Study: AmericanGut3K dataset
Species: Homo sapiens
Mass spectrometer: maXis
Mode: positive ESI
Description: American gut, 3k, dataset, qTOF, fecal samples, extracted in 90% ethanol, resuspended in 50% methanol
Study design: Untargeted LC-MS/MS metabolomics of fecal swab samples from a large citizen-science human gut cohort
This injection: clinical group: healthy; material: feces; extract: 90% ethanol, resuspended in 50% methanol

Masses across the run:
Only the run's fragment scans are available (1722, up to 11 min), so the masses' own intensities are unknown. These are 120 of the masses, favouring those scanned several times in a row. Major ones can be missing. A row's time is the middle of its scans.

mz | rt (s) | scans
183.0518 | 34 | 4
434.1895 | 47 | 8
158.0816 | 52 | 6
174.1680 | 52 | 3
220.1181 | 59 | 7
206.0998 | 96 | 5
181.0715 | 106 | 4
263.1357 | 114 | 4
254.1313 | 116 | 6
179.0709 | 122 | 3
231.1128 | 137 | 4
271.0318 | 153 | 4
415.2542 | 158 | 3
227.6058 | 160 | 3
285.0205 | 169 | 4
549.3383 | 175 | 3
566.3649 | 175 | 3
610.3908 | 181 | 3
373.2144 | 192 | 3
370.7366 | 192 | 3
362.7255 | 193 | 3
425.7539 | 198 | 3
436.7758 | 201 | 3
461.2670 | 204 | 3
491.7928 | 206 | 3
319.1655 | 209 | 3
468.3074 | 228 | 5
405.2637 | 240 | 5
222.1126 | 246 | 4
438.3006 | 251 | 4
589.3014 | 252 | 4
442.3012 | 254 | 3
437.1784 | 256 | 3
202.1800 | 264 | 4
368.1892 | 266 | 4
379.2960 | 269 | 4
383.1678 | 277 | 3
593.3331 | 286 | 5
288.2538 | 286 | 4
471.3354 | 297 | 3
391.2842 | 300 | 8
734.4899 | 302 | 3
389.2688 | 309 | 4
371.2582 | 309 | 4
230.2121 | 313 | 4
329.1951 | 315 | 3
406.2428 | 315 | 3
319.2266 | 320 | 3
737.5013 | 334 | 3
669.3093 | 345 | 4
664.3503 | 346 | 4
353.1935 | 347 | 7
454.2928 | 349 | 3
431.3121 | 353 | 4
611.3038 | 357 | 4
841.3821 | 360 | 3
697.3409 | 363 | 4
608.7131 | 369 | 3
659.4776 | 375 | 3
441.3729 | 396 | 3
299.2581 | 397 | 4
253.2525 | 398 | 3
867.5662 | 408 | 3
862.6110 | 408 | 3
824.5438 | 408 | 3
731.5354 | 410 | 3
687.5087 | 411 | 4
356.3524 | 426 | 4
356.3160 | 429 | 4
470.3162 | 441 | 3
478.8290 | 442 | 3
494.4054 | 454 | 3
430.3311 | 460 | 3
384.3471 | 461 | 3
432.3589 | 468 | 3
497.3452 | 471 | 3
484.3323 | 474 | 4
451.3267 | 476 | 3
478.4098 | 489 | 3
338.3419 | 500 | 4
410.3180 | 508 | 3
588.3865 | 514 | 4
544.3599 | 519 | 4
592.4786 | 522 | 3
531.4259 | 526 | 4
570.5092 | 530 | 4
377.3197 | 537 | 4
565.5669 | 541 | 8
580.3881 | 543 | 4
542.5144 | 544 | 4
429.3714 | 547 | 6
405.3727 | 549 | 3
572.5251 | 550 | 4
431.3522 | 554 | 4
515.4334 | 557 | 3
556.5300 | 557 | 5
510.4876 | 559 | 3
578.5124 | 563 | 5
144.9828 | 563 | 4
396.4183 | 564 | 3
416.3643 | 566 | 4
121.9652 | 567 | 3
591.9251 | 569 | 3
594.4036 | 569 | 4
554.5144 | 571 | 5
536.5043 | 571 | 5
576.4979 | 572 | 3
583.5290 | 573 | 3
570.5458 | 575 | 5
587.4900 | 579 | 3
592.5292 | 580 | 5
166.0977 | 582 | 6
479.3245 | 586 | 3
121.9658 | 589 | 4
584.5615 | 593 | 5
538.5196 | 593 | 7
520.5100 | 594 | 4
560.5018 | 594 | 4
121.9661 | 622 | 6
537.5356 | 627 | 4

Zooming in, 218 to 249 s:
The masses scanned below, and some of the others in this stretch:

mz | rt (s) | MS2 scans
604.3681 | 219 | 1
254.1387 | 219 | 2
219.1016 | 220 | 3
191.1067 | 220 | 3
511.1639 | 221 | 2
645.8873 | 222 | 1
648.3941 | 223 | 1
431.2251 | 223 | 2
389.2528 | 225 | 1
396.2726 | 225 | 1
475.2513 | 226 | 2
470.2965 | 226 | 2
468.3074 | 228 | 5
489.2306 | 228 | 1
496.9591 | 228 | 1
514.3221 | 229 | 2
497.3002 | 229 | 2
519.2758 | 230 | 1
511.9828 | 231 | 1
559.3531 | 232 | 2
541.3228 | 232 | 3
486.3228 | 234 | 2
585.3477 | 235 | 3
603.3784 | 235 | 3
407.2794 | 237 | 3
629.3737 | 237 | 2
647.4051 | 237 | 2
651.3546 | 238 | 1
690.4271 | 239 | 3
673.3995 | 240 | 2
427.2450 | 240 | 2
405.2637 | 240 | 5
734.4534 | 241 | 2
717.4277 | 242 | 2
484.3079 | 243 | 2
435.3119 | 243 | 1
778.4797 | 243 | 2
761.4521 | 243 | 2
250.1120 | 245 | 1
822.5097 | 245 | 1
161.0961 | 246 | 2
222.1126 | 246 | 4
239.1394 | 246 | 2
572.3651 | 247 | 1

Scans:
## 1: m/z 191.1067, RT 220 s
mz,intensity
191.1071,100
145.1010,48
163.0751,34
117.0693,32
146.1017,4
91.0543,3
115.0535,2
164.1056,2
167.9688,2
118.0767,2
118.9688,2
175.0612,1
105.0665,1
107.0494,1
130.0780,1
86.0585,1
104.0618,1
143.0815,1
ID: Composition C12H15O2+; not identified further. May be an in-source fragment.

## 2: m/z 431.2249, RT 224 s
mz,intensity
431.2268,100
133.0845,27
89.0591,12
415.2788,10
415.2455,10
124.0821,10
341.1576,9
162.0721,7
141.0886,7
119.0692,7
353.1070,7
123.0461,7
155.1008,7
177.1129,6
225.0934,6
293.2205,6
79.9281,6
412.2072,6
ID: Best ion formula, uncertain: C19H36NaO9+. Another ion of the same compound would help confirm this.

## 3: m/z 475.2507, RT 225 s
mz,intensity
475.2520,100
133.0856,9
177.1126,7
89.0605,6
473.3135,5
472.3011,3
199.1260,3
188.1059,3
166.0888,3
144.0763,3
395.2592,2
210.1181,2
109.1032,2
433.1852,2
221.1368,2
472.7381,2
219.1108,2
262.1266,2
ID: Best ion formula, uncertain: C21H40NaO10+. Another ion of the same compound would help confirm this.

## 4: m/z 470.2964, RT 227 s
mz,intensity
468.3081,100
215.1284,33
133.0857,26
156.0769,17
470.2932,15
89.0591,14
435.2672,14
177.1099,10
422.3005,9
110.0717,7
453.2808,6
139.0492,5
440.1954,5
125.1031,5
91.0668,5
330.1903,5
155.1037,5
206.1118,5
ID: Composition C21H44NO10+; not identified further. This scan alone may not settle the call.

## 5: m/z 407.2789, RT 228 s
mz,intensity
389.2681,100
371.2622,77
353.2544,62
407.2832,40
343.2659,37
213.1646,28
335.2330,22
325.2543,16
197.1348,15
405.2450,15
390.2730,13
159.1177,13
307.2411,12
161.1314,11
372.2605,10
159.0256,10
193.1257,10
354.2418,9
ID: Precursor loses H2O to 389.2681. Composition C24H39O5+; not identified further.

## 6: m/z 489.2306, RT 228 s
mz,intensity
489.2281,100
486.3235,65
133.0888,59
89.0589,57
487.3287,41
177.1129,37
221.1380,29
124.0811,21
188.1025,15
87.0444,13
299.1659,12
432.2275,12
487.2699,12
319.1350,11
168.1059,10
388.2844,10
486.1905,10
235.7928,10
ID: By mass alone: 89.0589 C4H9O2+, 87.0444 C4H7O2+. No formula scored well. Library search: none.

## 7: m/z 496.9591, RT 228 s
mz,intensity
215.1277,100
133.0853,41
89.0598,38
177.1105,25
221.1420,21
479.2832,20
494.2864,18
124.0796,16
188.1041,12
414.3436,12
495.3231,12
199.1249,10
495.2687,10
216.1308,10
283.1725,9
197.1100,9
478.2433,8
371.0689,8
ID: Best ion formula, uncertain: C20H19Br2O5+.

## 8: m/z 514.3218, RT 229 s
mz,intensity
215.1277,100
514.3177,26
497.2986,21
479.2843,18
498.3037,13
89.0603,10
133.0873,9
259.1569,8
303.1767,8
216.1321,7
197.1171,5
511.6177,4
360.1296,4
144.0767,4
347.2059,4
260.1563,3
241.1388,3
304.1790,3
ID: Precursor loses H2O + NH3 to 479.2843. Likely formula C23H44O11 ([M+NH4]+, ion C23H48NO11+).
Possible structures for C23H44O11 [M+NH4]+ (probability): O=C(O)CCCCCCCC(=O)OCCOCCOCCOCCOCCOCCOCCO (in silico) (15%); O=C(CCCCCCCC(=O)OCCOCCOCCOCCO)OCCOCCOCCO (in silico) (7%); other (78%)

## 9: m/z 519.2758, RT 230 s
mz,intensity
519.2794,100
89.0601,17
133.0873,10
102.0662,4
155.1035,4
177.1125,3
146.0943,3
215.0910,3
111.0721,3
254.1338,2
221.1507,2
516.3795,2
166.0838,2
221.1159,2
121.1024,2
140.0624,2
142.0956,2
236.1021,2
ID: Elutes with scan 8, and the two masses fit one molecule, C23H44O11, as [M+NH4]+ there and [M+Na]+ here. That would make the ion C23H44NaO11+.

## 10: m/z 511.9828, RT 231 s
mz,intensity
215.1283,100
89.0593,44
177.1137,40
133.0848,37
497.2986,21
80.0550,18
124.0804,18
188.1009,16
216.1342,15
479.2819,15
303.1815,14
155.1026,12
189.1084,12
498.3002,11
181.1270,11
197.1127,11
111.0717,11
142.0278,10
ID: By mass alone: 89.0593 C4H9O2+. No formula scored well. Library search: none.

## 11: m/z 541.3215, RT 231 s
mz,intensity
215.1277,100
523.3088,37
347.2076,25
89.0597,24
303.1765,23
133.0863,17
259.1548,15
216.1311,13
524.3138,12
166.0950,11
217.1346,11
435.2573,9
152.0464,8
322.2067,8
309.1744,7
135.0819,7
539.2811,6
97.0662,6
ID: Precursor loses H2O to 523.3088. Best ion formula, uncertain: C25H49O12+. This scan alone may not settle the call.
Possible structures for C25H48O12 [M+H]+ (probability): C#CCOCCOCCOCCOCCOCCOCCOCCOCCOCCOCCOCCO (12%); C=C(C)C(=O)OC(C)COCCOCCOCCOCCOCCOCCOCCOCCOCCO (3%); other (85%)

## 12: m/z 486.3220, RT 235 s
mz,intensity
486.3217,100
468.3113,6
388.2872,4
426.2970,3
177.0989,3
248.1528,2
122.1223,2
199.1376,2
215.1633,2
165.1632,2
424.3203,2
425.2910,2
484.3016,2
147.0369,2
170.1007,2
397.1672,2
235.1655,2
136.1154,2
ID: Precursor loses H2O to 468.3113. Best ion formula, uncertain: C29H44NO5+.

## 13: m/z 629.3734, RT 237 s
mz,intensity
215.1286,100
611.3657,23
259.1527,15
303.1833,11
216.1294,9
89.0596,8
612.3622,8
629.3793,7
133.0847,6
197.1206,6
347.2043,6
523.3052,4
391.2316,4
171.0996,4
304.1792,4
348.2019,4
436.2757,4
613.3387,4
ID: Best ion formula, uncertain: C29H57O14+. This scan alone may not settle the call.

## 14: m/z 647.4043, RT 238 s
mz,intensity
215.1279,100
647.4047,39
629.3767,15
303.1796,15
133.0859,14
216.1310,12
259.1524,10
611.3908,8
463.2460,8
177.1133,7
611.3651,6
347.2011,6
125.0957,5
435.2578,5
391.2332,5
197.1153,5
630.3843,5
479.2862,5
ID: By mass alone: 133.0859 C6H13O3+, 125.0957 C8H13O+. No formula scored well. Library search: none.

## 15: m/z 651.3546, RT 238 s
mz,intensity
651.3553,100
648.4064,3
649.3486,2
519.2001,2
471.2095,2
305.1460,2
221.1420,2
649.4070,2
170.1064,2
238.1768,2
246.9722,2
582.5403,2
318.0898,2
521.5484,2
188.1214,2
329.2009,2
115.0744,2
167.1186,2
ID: Best ion formula, uncertain: C29H56NaO14+. Another ion of the same compound would help confirm this.

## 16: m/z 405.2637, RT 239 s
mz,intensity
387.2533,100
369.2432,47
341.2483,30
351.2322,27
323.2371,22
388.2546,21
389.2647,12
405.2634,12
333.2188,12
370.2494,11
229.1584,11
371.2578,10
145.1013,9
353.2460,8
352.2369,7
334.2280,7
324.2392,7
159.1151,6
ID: Level 3: C24H36O5 | [M+H]+ | 3a-7,12-diketo-cholanic-acid or isomer | CC(CCC(=O)O)C1CCC2C3C(=O)CC4CC(O)CCC4(C)C3CC(=O)C12C

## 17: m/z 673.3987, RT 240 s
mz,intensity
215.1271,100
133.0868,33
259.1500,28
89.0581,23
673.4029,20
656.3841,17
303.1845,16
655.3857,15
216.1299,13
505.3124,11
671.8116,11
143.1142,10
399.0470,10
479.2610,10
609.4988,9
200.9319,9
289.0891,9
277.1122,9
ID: Precursor loses H2O to 655.3857. Best ion formula, uncertain: C31H61O15+. This scan alone may not settle the call.

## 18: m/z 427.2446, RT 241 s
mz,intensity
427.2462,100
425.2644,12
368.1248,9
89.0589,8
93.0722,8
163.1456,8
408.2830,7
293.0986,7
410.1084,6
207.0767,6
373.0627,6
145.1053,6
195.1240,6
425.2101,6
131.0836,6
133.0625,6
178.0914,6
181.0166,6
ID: Appears at about the same time as scan 16, and together they fit one molecule, C24H36O5, as [M+H]+ there and [M+Na]+ here. So this ion is probably C24H36NaO5+.

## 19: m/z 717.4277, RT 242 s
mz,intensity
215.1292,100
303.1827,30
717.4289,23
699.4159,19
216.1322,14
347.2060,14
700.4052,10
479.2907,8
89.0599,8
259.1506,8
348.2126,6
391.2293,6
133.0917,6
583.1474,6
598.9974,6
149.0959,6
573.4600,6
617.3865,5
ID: Precursor loses H2O to 699.4159. Composition C33H65O16+; not identified further. This scan alone may not settle the call.

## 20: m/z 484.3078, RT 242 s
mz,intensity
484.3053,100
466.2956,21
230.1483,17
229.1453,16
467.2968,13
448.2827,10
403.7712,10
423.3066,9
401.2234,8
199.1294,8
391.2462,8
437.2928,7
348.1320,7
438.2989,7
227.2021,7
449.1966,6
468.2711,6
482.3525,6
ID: Precursor loses H2O to 466.2956. Best ion formula, uncertain: C29H42NO5+. This scan alone may not settle the call.

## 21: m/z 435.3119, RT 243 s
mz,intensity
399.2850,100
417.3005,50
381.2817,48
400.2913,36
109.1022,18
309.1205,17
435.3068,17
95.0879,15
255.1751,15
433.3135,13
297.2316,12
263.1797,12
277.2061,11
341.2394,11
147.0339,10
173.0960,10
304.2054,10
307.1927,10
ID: Precursor loses H2O to 417.3005. Composition C26H43O5+; not identified further. This scan alone may not settle the call.

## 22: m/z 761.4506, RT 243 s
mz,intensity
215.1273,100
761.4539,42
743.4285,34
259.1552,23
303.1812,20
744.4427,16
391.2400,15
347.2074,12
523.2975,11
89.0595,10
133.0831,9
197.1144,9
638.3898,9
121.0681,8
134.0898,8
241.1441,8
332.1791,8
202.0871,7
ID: Composition C35H69O17+; not identified further. This scan alone may not settle the call.

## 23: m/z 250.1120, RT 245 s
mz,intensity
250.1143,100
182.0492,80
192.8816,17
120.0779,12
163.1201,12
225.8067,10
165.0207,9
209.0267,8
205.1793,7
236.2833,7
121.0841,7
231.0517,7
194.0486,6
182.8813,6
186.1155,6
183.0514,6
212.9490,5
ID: Precursor loses C5H8 to 182.0492. No formula scored well. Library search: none.

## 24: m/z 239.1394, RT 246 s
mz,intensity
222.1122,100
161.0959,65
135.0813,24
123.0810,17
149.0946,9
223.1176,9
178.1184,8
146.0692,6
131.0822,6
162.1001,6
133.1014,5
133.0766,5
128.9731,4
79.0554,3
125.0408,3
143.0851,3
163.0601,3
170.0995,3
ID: Precursor loses NH3 to 222.1122. Tentatively Metaxalone, Cc1cc(C)cc(OCC2CN=C(O)O2)c1 (C12H15NO3, [M+NH4]+). Another ion of the same compound would help confirm this.

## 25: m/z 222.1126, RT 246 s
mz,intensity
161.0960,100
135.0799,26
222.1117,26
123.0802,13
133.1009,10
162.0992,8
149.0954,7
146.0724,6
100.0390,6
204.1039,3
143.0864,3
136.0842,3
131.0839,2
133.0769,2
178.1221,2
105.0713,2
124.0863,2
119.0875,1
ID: Comes out with scan 24, and together they fit one molecule, C12H15NO3, as [M+NH4]+ there and [M+H]+ here. C12H15NO3, [M+H]+: Metaxalone or an isomer (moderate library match). c1(C)cc(C)cc(OCC2CNC(=O)O2)c1

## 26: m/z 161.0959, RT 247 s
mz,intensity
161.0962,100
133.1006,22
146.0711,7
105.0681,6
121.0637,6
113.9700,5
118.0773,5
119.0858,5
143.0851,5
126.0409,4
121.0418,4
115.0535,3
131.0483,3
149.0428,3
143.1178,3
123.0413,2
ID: Composition C11H13O+; not identified further. May be an in-source fragment.

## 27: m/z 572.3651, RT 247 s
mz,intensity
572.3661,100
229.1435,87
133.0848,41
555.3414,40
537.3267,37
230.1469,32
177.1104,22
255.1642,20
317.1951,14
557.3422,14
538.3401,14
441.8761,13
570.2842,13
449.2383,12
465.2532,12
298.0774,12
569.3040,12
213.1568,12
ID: Precursor loses H2O + NH3 to 537.3267. Best ion formula, uncertain: C26H54NO12+. This scan alone may not settle the call.

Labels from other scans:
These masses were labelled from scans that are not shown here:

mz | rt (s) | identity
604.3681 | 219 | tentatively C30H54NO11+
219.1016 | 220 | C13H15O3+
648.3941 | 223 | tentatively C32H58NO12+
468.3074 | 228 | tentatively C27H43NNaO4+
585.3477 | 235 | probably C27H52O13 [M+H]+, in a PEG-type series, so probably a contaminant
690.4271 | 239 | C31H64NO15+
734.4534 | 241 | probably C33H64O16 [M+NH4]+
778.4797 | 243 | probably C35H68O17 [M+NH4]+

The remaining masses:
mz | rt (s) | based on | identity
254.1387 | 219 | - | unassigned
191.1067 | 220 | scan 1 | C12H15O2+
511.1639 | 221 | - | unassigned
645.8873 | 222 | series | probably an ethoxylated polymer, one of a series 44.026 Da apart in neutral mass
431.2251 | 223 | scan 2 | tentatively C19H36NaO9+
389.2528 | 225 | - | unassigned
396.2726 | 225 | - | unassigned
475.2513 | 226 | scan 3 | tentatively C21H40NaO10+
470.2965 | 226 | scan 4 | probably C21H44NO10+
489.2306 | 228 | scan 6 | unassigned
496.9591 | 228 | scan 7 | tentatively C20H19Br2O5+
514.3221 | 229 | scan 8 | probably C23H44O11 [M+NH4]+
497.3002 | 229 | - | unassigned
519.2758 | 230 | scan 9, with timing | probably [M+Na]+ of the molecule that gives 514.3221 (C23H44O11)
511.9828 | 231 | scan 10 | unassigned
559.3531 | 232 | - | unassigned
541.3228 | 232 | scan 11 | tentatively C25H49O12+, in a PEG-type series, so probably a contaminant
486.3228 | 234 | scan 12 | tentatively C29H44NO5+
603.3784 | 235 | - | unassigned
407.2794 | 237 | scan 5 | probably C24H39O5+
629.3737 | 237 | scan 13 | tentatively C29H57O14+, in a PEG-type series, so probably a contaminant
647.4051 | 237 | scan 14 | unassigned
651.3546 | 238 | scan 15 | tentatively C29H56NaO14+
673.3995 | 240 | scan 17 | tentatively C31H61O15+, in a PEG-type series, so probably a contaminant
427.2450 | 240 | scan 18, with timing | probably [M+Na]+ of the molecule that gives 405.2637 (tentatively 3a-7,12-diketo-cholanic-acid or an isomer)
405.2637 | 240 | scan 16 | tentatively 3a-7,12-diketo-cholanic-acid or an isomer, C24H36O5 [M+H]+
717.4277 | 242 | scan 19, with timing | probably [M+H]+ of the molecule that gives 734.4534 (C33H64O16)
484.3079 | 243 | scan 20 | tentatively C29H42NO5+
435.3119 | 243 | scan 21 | probably C26H43O5+
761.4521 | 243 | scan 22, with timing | probably [M+H]+ of the molecule that gives 778.4797 (C35H68O17)
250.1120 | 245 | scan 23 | unassigned
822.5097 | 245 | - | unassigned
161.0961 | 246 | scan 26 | C11H13O+
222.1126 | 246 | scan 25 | tentatively Metaxalone or an isomer, C12H15NO3 [M+H]+
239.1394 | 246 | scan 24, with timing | probably [M+NH4]+ of the molecule that gives 222.1126 (tentatively Metaxalone or an isomer)
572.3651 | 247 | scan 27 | tentatively C26H54NO12+

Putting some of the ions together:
- At 229 s, 2 masses probably come from one molecule, C23H44O11: 514.3221 [M+NH4]+ and 519.2758 [M+Na]+.
- At 240 s, 2 masses probably come from one molecule, tentatively 3a-7,12-diketo-cholanic-acid or an isomer (C24H36O5): 405.2637 [M+H]+ and 427.2450 [M+Na]+.
- At 241 s, 2 masses probably come from one molecule, C33H64O16: 734.4534 [M+NH4]+ and 717.4277 [M+H]+.
- At 243 s, 2 masses probably come from one molecule, C35H68O17: 778.4797 [M+NH4]+ and 761.4521 [M+H]+.
- At 246 s, 2 masses probably come from one molecule, tentatively Metaxalone or an isomer (C12H15NO3): 222.1126 [M+H]+ and 239.1394 [M+NH4]+.